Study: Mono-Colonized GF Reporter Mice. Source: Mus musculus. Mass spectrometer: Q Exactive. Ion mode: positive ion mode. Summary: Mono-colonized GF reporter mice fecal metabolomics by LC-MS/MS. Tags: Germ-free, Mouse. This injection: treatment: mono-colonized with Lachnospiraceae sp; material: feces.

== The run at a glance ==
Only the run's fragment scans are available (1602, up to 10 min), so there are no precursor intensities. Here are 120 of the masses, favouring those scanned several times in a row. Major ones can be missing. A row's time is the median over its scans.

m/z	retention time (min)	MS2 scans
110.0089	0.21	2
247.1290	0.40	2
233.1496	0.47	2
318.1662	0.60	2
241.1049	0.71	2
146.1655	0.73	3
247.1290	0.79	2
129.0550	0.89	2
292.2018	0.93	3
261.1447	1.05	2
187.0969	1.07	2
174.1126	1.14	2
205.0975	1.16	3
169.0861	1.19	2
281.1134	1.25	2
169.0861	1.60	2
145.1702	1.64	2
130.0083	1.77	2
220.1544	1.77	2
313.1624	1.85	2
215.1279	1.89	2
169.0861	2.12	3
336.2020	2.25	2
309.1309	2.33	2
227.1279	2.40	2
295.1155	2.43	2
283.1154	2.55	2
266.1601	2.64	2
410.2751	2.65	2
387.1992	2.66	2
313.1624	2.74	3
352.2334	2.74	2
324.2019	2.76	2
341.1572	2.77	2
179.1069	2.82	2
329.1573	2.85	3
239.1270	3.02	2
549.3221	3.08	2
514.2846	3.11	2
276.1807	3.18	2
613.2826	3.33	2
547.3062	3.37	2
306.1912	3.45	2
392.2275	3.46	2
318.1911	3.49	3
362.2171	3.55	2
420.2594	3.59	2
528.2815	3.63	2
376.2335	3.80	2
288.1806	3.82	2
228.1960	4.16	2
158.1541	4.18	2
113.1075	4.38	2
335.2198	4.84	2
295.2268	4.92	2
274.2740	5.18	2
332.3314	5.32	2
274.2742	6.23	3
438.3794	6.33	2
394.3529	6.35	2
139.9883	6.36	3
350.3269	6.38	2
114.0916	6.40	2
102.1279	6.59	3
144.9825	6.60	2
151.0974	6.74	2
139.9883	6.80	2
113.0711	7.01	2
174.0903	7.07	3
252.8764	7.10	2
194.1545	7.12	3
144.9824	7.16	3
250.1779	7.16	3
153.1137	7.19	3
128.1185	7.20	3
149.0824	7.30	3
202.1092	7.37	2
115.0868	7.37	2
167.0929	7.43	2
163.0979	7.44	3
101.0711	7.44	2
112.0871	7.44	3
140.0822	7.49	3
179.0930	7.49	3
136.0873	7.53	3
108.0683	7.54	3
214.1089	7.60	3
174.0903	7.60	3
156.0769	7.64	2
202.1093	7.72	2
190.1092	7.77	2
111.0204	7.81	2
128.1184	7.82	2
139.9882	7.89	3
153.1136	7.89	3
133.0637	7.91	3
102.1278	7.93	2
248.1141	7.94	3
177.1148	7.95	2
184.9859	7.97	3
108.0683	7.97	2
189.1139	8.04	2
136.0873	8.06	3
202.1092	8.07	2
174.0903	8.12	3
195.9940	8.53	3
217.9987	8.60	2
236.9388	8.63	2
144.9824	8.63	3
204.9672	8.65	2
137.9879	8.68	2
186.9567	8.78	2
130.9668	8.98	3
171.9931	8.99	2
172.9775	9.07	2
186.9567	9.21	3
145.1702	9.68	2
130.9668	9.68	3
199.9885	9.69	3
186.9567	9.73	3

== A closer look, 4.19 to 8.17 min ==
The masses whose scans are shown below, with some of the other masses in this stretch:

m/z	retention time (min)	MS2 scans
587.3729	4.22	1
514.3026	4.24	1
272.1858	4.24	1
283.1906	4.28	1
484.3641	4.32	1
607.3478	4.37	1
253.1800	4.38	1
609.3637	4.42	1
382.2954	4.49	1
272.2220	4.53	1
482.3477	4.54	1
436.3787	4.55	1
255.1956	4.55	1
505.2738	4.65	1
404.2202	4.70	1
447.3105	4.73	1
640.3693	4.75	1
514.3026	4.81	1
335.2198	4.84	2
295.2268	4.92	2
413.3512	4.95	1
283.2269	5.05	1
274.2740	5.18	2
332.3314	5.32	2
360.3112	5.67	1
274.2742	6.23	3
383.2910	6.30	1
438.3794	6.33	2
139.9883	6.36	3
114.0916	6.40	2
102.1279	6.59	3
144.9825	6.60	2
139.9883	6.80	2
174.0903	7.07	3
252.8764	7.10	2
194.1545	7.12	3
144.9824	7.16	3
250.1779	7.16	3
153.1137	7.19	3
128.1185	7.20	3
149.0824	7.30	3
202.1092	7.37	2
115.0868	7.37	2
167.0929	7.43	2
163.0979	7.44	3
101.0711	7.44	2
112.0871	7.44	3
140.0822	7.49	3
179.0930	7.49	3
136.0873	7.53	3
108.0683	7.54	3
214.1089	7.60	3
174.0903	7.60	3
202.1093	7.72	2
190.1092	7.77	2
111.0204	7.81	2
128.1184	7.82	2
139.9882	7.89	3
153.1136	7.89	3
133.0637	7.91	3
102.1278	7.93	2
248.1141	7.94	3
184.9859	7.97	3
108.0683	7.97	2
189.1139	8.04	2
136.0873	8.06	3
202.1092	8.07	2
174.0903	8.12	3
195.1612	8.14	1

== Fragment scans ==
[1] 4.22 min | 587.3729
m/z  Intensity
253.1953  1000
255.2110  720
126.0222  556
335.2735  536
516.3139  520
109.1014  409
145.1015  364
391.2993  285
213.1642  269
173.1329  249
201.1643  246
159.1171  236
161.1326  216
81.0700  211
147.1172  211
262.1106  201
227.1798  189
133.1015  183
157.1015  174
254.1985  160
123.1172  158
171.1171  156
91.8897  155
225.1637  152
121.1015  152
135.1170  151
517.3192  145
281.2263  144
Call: C30H55N2O7S+; most likely C30H51NO7S as [M+NH4]+. No structure assigned. Confidence 0.94.
Peaks:
516.3139 C30H46NO4S+
335.2735 C17H39N2O2S+
281.2263 C21H29+
262.1106 C11H20NO4S+
255.2110 C19H27+
253.1953 C19H25+
227.1798 C17H23+
225.1637 C17H21+
213.1642 C16H21+
201.1643 C15H21+
173.1329 C13H17+
171.1171 C13H15+
161.1326 C12H17+
159.1171 C12H15+
157.1015 C12H13+
147.1172 C11H15+
145.1015 C11H13+
135.1170 C10H15+
133.1015 C10H13+
126.0222 C2H8NO3S+
123.1172 C9H15+
121.1015 C9H13+
109.1014 C8H13+
81.0700 C6H9+

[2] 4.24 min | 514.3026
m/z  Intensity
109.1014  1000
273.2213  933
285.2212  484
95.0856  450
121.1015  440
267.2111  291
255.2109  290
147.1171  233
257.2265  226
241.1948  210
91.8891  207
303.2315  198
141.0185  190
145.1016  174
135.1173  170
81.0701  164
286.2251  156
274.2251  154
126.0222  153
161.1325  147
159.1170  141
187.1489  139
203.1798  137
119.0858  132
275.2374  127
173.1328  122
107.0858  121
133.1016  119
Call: By mass alone: 173.1328 C13H17+, 161.1325 C12H17+, 159.1170 C12H15+, 147.1171 C11H15+, 145.1016 C11H13+, 141.0185 C6H5O4+, 135.1173 C10H15+, 133.1016 C10H13+, 121.1015 C9H13+, 119.0858 C9H11+, 109.1014 C8H13+, 107.0858 C8H11+, 95.0856 C7H11+, 81.0701 C6H9+. No formula scored well. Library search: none.

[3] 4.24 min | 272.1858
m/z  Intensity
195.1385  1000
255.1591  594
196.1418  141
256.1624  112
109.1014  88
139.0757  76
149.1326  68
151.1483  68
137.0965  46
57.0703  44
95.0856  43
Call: Ion formula C14H26NO4+; adduct and structure open. Confidence 1.00.
Peaks:
255.1591 C14H23O4+
195.1385 C12H19O2+
151.1483 C11H19+
149.1326 C11H17+
139.0757 C8H11O2+
137.0965 C9H13O+
109.1014 C8H13+
95.0856 C7H11+
57.0703 C4H9+

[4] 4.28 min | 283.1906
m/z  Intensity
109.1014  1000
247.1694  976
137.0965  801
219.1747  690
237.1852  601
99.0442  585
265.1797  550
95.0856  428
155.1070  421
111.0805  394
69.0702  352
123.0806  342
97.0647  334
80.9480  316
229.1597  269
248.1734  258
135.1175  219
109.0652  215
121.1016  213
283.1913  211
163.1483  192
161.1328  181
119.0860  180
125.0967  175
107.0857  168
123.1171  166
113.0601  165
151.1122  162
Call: Ion formula C16H27O4+; adduct and structure open. Confidence 0.96.
Peaks:
283.1913 precursor
265.1797 C16H25O3+
247.1694 C16H23O2+
237.1852 C15H25O2+
229.1597 C16H21O+
219.1747 C15H23O+
163.1483 C12H19+
161.1328 C12H17+
155.1070 C9H15O2+
151.1122 C10H15O+
137.0965 C9H13O+
135.1175 C10H15+
125.0967 C8H13O+
123.1171 C9H15+
123.0806 C8H11O+
121.1016 C9H13+
119.0860 C9H11+
113.0601 C6H9O2+
111.0805 C7H11O+
109.1014 C8H13+
109.0652 C7H9O+
107.0857 C8H11+
99.0442 C5H7O2+
97.0647 C6H9O+
95.0856 C7H11+
69.0702 C5H9+

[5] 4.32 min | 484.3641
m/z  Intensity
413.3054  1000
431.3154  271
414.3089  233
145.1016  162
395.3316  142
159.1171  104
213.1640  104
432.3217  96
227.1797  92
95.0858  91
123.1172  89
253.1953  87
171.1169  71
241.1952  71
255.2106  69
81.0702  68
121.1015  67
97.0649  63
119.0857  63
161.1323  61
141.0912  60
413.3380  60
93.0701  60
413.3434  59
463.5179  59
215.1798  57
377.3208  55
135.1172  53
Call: C27H50NO6+; most likely C27H46O6 as [M+NH4]+. No structure assigned. Confidence 0.93.
Peaks:
431.3154 C27H43O4+
413.3054 C27H41O3+
255.2106 C19H27+
253.1953 C19H25+
241.1952 C18H25+
227.1797 C17H23+
215.1798 C16H23+
213.1640 C16H21+
171.1169 C13H15+
161.1323 C12H17+
159.1171 C12H15+
145.1016 C11H13+
141.0912 C8H13O2+
135.1172 C10H15+
123.1172 C9H15+
121.1015 C9H13+
119.0857 C9H11+
97.0649 C6H9O+
95.0858 C7H11+
93.0701 C7H9+
81.0702 C6H9+
Candidates for C27H46O6 [M+NH4]+, with the chance of each:
CC(CCC(O)C(C)C(=O)O)C1CCC2C3C(O)CC4CC(O)CCC4(C)C3CC(O)C12C 13%
CC(CCCC(C)(O)C(=O)O)C1CCC2C3C(O)CC4CC(O)CCC4(C)C3CC(O)C12C 11%
CC(CCC(O)C(C)C(=O)O)C1C(O)CC2C3C(O)CC4CC(O)CCC4(C)C3CCC21C 3%
none of these 73%

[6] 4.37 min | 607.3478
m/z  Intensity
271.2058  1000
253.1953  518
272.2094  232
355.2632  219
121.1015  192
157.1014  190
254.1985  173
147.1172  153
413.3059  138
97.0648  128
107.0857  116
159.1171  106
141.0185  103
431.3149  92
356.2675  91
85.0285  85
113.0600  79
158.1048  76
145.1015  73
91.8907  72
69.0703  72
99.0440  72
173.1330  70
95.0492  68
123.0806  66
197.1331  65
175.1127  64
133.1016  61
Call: Ion formula C33H51O10+; adduct and structure open. Confidence 0.95.
Peaks:
431.3149 C27H43O4+
413.3059 C27H41O3+
355.2632 C24H35O2+
271.2058 C19H27O+
253.1953 C19H25+
197.1331 C15H17+
175.1127 C12H15O+
173.1330 C13H17+
159.1171 C12H15+
157.1014 C12H13+
147.1172 C11H15+
145.1015 C11H13+
141.0185 C6H5O4+
133.1016 C10H13+
123.0806 C8H11O+
121.1015 C9H13+
113.0600 C6H9O2+
107.0857 C8H11+
99.0440 C5H7O2+
97.0648 C6H9O+
95.0492 C6H7O+
85.0285 C4H5O2+
69.0703 C5H9+

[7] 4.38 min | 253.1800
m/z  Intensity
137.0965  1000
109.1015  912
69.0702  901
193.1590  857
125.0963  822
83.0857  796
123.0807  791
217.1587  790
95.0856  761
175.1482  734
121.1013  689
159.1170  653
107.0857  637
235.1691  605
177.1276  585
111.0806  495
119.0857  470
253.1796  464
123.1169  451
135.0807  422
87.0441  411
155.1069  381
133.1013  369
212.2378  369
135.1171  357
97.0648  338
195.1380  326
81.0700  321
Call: Ion formula C15H25O3+; adduct and structure open. Confidence 1.00.
Peaks:
253.1796 precursor
235.1691 C15H23O2+
217.1587 C15H21O+
195.1380 C12H19O2+
193.1590 C13H21O+
177.1276 C12H17O+
175.1482 C13H19+
159.1170 C12H15+
155.1069 C9H15O2+
137.0965 C9H13O+
135.1171 C10H15+
135.0807 C9H11O+
133.1013 C10H13+
125.0963 C8H13O+
123.1169 C9H15+
123.0807 C8H11O+
121.1013 C9H13+
119.0857 C9H11+
111.0806 C7H11O+
109.1015 C8H13+
107.0857 C8H11+
97.0648 C6H9O+
95.0856 C7H11+
87.0441 C4H7O2+
83.0857 C6H11+
81.0700 C6H9+
69.0702 C5H9+

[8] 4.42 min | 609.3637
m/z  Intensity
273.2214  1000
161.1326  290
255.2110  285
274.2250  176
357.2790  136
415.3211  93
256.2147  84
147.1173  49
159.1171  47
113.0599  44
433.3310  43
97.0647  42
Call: C33H53O10+; most likely C33H52O10 as [M+H]+. No structure assigned. Confidence 0.93.
Peaks:
433.3310 C27H45O4+
415.3211 C27H43O3+
357.2790 C24H37O2+
273.2214 C19H29O+
255.2110 C19H27+
161.1326 C12H17+
159.1171 C12H15+
147.1173 C11H15+
113.0599 C6H9O2+
97.0647 C6H9O+

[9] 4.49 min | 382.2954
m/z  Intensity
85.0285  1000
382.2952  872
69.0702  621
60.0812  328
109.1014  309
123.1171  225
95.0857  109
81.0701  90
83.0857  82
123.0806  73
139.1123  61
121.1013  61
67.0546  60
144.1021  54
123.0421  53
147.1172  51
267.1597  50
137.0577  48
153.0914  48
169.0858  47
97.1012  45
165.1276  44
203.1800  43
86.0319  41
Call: Ion formula C22H40NO4+; adduct and structure open. Confidence 1.00.
Peaks:
382.2952 precursor
267.1597 C15H23O4+
203.1800 C15H23+
169.0858 C9H13O3+
165.1276 C11H17O+
153.0914 C9H13O2+
147.1172 C11H15+
144.1021 C7H14NO2+
139.1123 C9H15O+
123.1171 C9H15+
123.0806 C8H11O+
121.1013 C9H13+
109.1014 C8H13+
97.1012 C7H13+
95.0857 C7H11+
85.0285 C4H5O2+
83.0857 C6H11+
81.0701 C6H9+
69.0702 C5H9+
67.0546 C5H7+
60.0812 C3H10N+

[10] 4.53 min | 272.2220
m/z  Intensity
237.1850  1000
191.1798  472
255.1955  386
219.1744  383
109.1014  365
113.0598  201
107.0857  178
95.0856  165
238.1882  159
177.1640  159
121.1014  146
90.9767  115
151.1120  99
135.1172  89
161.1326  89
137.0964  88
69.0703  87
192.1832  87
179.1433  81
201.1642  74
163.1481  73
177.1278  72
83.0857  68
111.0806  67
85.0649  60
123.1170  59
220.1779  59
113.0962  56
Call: C15H30NO3+; most likely C15H26O3 as [M+NH4]+. No structure assigned. Confidence 0.99.
Peaks:
255.1955 C15H27O3+
237.1850 C15H25O2+
219.1744 C15H23O+
201.1642 C15H21+
191.1798 C14H23+
179.1433 C12H19O+
177.1640 C13H21+
177.1278 C12H17O+
163.1481 C12H19+
161.1326 C12H17+
137.0964 C9H13O+
135.1172 C10H15+
123.1170 C9H15+
121.1014 C9H13+
113.0962 C7H13O+
113.0598 C6H9O2+
111.0806 C7H11O+
109.1014 C8H13+
107.0857 C8H11+
95.0856 C7H11+
85.0649 C5H9O+
83.0857 C6H11+
69.0703 C5H9+

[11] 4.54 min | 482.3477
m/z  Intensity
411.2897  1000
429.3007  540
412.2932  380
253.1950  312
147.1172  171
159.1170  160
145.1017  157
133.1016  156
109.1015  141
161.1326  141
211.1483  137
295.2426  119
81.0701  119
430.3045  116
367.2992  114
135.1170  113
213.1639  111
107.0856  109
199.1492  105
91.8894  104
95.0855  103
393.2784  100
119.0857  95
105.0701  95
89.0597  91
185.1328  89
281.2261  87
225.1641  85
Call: C27H48NO6+; most likely C27H44O6 as [M+NH4]+. No structure assigned. Confidence 0.98.
Peaks:
429.3007 C27H41O4+
411.2897 C27H39O3+
393.2784 C27H37O2+
367.2992 C26H39O+
253.1950 C19H25+
225.1641 C17H21+
213.1639 C16H21+
211.1483 C16H19+
199.1492 C15H19+
185.1328 C14H17+
161.1326 C12H17+
159.1170 C12H15+
147.1172 C11H15+
145.1017 C11H13+
135.1170 C10H15+
133.1016 C10H13+
119.0857 C9H11+
109.1015 C8H13+
107.0856 C8H11+
105.0701 C8H9+
95.0855 C7H11+
81.0701 C6H9+

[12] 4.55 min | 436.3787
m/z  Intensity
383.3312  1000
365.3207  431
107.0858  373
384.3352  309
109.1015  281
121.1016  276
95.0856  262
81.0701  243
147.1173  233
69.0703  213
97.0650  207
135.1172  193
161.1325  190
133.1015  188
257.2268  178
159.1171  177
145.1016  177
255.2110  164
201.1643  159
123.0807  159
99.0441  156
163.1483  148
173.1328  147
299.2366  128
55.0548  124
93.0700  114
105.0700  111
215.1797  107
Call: Ion formula C27H50NO3+; adduct and structure open. Confidence 1.00.
Peaks:
383.3312 C27H43O+
365.3207 C27H41+
215.1797 C16H23+
201.1643 C15H21+
173.1328 C13H17+
163.1483 C12H19+
161.1325 C12H17+
159.1171 C12H15+
147.1173 C11H15+
145.1016 C11H13+
135.1172 C10H15+
133.1015 C10H13+
123.0807 C8H11O+
121.1016 C9H13+
109.1015 C8H13+
107.0858 C8H11+
105.0700 C8H9+
99.0441 C5H7O2+
97.0650 C6H9O+
95.0856 C7H11+
93.0700 C7H9+
81.0701 C6H9+
69.0703 C5H9+
55.0548 C4H7+
Candidates for C27H46O3 [M+NH4]+, with the chance of each:
CC(C)=CCCC(C)C1CCC2C3C(O)CC4CC(O)CCC4(C)C3CC(O)C12C 16%
none of these 84%

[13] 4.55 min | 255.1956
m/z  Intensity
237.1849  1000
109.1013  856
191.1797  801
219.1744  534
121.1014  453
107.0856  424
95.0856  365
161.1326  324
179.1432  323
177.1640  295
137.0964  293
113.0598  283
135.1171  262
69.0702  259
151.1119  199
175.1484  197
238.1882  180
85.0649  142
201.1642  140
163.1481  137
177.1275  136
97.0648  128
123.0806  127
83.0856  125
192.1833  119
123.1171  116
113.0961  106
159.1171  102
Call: Elutes with scan 10, and together they fit one molecule, C15H26O3, as [M+NH4]+ there and [M+H]+ here. That would make the ion C15H27O3+.
Peaks:
237.1849 C15H25O2+
219.1744 C15H23O+
201.1642 C15H21+
191.1797 C14H23+
179.1432 C12H19O+
177.1640 C13H21+
177.1275 C12H17O+
175.1484 C13H19+
163.1481 C12H19+
161.1326 C12H17+
159.1171 C12H15+
151.1119 C10H15O+
137.0964 C9H13O+
135.1171 C10H15+
123.1171 C9H15+
123.0806 C8H11O+
121.1014 C9H13+
113.0961 C7H13O+
113.0598 C6H9O2+
109.1013 C8H13+
107.0856 C8H11+
97.0648 C6H9O+
95.0856 C7H11+
85.0649 C5H9O+
83.0856 C6H11+
69.0702 C5H9+

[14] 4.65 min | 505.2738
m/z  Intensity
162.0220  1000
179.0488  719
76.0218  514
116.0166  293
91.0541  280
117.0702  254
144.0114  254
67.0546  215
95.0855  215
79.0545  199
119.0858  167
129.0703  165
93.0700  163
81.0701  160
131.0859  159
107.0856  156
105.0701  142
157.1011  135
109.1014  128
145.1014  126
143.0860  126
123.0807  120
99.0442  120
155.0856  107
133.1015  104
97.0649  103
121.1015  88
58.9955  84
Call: Best ion formula, uncertain: C27H41N2O5S+. Confidence 0.64.
Peaks:
162.0220 C5H8NO3S+
157.1011 C12H13+
155.0856 C12H11+
145.1014 C11H13+
144.0114 C5H6NO2S+
143.0860 C11H11+
133.1015 C10H13+
131.0859 C10H11+
129.0703 C10H9+
123.0807 C8H11O+
121.1015 C9H13+
119.0858 C9H11+
117.0702 C9H9+
116.0166 C4H6NOS+
109.1014 C8H13+
107.0856 C8H11+
105.0701 C8H9+
99.0442 C5H7O2+
97.0649 C6H9O+
95.0855 C7H11+
93.0700 C7H9+
91.0541 C7H7+
81.0701 C6H9+
79.0545 C6H7+
76.0218 C2H6NS+
67.0546 C5H7+
58.9955 C2H3S+

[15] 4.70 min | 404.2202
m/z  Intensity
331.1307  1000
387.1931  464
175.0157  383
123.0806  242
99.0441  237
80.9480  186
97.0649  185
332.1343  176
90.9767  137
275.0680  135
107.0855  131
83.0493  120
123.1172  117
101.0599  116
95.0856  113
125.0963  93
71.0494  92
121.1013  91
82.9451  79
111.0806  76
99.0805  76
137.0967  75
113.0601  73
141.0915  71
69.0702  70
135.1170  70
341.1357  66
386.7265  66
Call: Mass differences fit NH3 to 387.1931. By mass alone: 141.0915 C8H13O2+, 137.0967 C9H13O+, 135.1170 C10H15+, 125.0963 C8H13O+, 123.1172 C9H15+, 123.0806 C8H11O+, 121.1013 C9H13+, 113.0601 C6H9O2+, 111.0806 C7H11O+, 107.0855 C8H11+, 101.0599 C5H9O2+, 99.0805 C6H11O+, 99.0441 C5H7O2+, 97.0649 C6H9O+, 95.0856 C7H11+, 83.0493 C5H7O+, 71.0494 C4H7O+, 69.0702 C5H9+. Tentative formulas, best first: C19H35NO6P+, score 0.10. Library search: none.

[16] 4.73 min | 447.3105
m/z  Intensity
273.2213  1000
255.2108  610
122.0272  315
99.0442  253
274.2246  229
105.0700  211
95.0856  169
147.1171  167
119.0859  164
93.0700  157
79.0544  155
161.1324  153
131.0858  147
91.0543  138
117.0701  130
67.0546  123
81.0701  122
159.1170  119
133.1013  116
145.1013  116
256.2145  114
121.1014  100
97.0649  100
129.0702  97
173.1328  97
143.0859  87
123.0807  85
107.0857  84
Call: C27H43O5+; most likely C27H42O5 as [M+H]+. No structure assigned. Confidence 0.89.
Peaks:
273.2213 C19H29O+
255.2108 C19H27+
173.1328 C13H17+
161.1324 C12H17+
159.1170 C12H15+
147.1171 C11H15+
145.1013 C11H13+
143.0859 C11H11+
133.1013 C10H13+
131.0858 C10H11+
129.0702 C10H9+
123.0807 C8H11O+
121.1014 C9H13+
119.0859 C9H11+
117.0701 C9H9+
107.0857 C8H11+
105.0700 C8H9+
99.0442 C5H7O2+
97.0649 C6H9O+
95.0856 C7H11+
93.0700 C7H9+
91.0543 C7H7+
81.0701 C6H9+
79.0544 C6H7+
67.0546 C5H7+
Candidates for C27H42O5 [M+H]+, with the chance of each:
CC1COC2(OC3CC4C5CCC6CC(O)CCC6(C)C5CCC4(C)C3C2C)C(O)C1=O 10%
CC1C2C(CC3C4CCC5CC(O)CCC5(C)C4CCC32C)OC12CCC(C(=O)O)CO2 (in silico) 7%
none of these 83%

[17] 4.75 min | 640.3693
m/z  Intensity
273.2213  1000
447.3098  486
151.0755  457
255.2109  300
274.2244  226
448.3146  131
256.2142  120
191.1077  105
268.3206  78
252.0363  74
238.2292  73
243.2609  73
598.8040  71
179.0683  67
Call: Best ion formula, uncertain: C33H54NO11+. Confidence 0.65.
Peaks:
447.3098 C27H43O5+
273.2213 C19H29O+
255.2109 C19H27+
252.0363 C7H10NO9+
191.1077 C12H15O2+
151.0755 C9H11O2+

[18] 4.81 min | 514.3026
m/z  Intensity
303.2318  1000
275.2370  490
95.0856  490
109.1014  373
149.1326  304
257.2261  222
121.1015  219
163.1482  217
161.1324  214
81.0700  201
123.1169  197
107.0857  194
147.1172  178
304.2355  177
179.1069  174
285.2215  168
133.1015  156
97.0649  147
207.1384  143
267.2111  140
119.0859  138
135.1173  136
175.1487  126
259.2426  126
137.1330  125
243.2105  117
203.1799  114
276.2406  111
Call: C26H44NO9+; most likely C26H40O9 as [M+NH4]+. No structure assigned. Confidence 0.75.
Peaks:
303.2318 C20H31O2+
285.2215 C20H29O+
275.2370 C19H31O+
267.2111 C20H27+
259.2426 C19H31+
257.2261 C19H29+
243.2105 C18H27+
207.1384 C13H19O2+
203.1799 C15H23+
179.1069 C11H15O2+
175.1487 C13H19+
163.1482 C12H19+
161.1324 C12H17+
149.1326 C11H17+
147.1172 C11H15+
137.1330 C10H17+
135.1173 C10H15+
133.1015 C10H13+
123.1169 C9H15+
121.1015 C9H13+
119.0859 C9H11+
109.1014 C8H13+
107.0857 C8H11+
97.0649 C6H9O+
95.0856 C7H11+
81.0700 C6H9+

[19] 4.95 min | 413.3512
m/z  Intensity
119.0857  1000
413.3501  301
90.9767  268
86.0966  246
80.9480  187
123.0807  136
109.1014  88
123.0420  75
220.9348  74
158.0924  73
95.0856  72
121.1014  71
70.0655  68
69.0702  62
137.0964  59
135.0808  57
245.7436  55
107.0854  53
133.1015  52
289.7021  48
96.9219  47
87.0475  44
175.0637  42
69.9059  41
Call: By mass alone: 158.0924 C6H12N3O2+, 137.0964 C9H13O+, 135.0808 C9H11O+, 133.1015 C10H13+, 123.0807 C8H11O+, 121.1014 C9H13+, 119.0857 C9H11+, 109.1014 C8H13+, 107.0854 C8H11+, 95.0856 C7H11+, 86.0966 C5H12N+, 70.0655 C4H8N+, 69.0702 C5H9+. No formula scored well. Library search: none.

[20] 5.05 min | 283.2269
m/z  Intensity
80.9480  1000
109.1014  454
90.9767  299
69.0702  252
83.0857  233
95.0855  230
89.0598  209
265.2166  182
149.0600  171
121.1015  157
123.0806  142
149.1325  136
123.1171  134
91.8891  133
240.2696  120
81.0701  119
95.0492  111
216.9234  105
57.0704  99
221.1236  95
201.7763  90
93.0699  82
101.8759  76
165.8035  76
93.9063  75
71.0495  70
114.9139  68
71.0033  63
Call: Ion formula C17H31O3+; adduct and structure open. Confidence 0.93.
Peaks:
265.2166 C17H29O2+
149.1325 C11H17+
123.1171 C9H15+
123.0806 C8H11O+
121.1015 C9H13+
109.1014 C8H13+
95.0855 C7H11+
95.0492 C6H7O+
93.0699 C7H9+
83.0857 C6H11+
81.0701 C6H9+
71.0495 C4H7O+
69.0702 C5H9+
57.0704 C4H9+

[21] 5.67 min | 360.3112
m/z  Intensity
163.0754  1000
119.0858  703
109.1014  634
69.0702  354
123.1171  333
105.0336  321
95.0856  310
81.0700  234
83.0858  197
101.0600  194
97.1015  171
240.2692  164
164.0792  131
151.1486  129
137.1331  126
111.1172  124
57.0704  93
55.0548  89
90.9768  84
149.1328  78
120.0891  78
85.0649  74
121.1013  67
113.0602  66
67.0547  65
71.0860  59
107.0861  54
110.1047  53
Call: C20H42NO4+; most likely C20H38O4 as [M+NH4]+. No structure assigned. This scan alone may not settle the call. Confidence 0.90.
Peaks:
240.2692 C16H34N+
151.1486 C11H19+
149.1328 C11H17+
137.1331 C10H17+
123.1171 C9H15+
121.1013 C9H13+
119.0858 C9H11+
113.0602 C6H9O2+
111.1172 C8H15+
109.1014 C8H13+
107.0861 C8H11+
105.0336 C7H5O+
101.0600 C5H9O2+
97.1015 C7H13+
95.0856 C7H11+
85.0649 C5H9O+
83.0858 C6H11+
81.0700 C6H9+
71.0860 C5H11+
69.0702 C5H9+
67.0547 C5H7+
57.0704 C4H9+
55.0548 C4H7+

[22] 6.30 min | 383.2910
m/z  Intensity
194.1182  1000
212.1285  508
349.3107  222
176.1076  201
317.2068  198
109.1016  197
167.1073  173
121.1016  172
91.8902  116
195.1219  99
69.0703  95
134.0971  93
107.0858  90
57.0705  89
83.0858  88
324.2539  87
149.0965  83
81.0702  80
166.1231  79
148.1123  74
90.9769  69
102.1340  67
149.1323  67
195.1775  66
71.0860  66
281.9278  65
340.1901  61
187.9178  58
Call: C21H39N2O4+; most likely C21H35NO4 as [M+NH4]+. No structure assigned. Confidence 0.86.
Peaks:
324.2539 C19H34NO3+
212.1285 C11H18NO3+
194.1182 C11H16NO2+
176.1076 C11H14NO+
167.1073 C10H15O2+
166.1231 C10H16NO+
149.1323 C11H17+
149.0965 C10H13O+
148.1123 C10H14N+
134.0971 C9H12N+
121.1016 C9H13+
109.1016 C8H13+
107.0858 C8H11+
83.0858 C6H11+
81.0702 C6H9+
71.0860 C5H11+
69.0703 C5H9+
57.0705 C4H9+

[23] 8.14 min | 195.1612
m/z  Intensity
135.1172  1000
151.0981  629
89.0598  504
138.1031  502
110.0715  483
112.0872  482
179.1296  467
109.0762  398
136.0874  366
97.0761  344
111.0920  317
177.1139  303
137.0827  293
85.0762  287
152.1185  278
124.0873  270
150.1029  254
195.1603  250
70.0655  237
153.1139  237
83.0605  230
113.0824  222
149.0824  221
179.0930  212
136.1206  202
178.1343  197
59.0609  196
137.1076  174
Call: Best ion formula, uncertain: C10H19N4+. Confidence 0.81.
Peaks:
195.1603 precursor
179.1296 C9H15N4+
178.1343 C10H16N3+
153.1139 C7H13N4+
152.1185 C8H14N3+
151.0981 C7H11N4+
150.1029 C8H12N3+
138.1031 C7H12N3+
137.1076 C8H13N2+
137.0827 C6H9N4+
136.0874 C7H10N3+
124.0873 C6H10N3+
113.0824 C4H9N4+
112.0872 C5H10N3+
111.0920 C6H11N2+
110.0715 C5H8N3+
109.0762 C6H9N2+
97.0761 C5H9N2+
85.0762 C4H9N2+
83.0605 C4H7N2+
70.0655 C4H8N+
59.0609 C2H7N2+

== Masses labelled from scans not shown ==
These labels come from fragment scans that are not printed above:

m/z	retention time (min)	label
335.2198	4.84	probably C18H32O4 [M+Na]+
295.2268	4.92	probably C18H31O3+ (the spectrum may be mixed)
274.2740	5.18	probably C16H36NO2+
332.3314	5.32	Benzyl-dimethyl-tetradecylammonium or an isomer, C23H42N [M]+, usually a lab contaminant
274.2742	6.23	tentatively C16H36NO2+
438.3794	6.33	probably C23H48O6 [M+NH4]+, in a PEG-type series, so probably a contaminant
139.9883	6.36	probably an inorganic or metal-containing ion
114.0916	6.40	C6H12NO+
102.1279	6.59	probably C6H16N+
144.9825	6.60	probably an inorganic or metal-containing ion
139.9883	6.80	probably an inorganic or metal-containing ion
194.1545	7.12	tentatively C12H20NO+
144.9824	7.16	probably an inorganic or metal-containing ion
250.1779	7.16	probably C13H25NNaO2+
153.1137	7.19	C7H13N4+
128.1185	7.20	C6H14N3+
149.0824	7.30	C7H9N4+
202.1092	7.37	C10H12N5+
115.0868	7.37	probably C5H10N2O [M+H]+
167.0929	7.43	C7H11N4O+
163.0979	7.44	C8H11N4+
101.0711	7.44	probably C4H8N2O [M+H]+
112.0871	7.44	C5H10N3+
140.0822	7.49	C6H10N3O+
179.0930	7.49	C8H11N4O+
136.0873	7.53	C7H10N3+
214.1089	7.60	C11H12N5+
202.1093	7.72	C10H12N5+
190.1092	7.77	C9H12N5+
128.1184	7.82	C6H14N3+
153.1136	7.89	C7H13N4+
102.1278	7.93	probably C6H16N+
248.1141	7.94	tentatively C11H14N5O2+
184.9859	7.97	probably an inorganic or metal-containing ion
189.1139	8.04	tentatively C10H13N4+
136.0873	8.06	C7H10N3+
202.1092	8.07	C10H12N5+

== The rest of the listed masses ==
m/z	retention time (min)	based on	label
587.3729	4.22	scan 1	probably C30H51NO7S [M+NH4]+
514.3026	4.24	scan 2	unassigned
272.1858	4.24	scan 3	C14H26NO4+
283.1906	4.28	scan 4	C16H27O4+
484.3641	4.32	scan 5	probably C27H46O6 [M+NH4]+
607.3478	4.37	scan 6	C33H51O10+
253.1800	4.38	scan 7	C15H25O3+
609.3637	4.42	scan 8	probably C33H52O10 [M+H]+
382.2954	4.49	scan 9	C22H40NO4+
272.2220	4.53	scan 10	probably C15H26O3 [M+NH4]+
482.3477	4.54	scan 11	probably C27H44O6 [M+NH4]+
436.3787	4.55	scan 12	C27H50NO3+
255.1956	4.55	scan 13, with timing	probably [M+H]+ of the molecule that gives 272.2220 (C15H26O3)
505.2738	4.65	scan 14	tentatively C27H41N2O5S+
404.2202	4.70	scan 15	unassigned
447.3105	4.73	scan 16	probably C27H42O5 [M+H]+
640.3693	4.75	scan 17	tentatively C33H54NO11+
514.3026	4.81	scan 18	probably C26H40O9 [M+NH4]+
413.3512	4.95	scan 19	unassigned
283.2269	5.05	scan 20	C17H31O3+
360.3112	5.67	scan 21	probably C20H38O4 [M+NH4]+
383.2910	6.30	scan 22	probably C21H35NO4 [M+NH4]+
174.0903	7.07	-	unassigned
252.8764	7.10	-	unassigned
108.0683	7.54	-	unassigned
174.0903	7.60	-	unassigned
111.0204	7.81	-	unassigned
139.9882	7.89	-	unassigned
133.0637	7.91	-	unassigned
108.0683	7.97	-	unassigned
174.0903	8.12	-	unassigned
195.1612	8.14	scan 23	tentatively C10H19N4+

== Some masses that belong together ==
- At 4.53 min, 2 masses probably come from one molecule, C15H26O3: 272.2220 [M+NH4]+ and 255.1956 [M+H]+.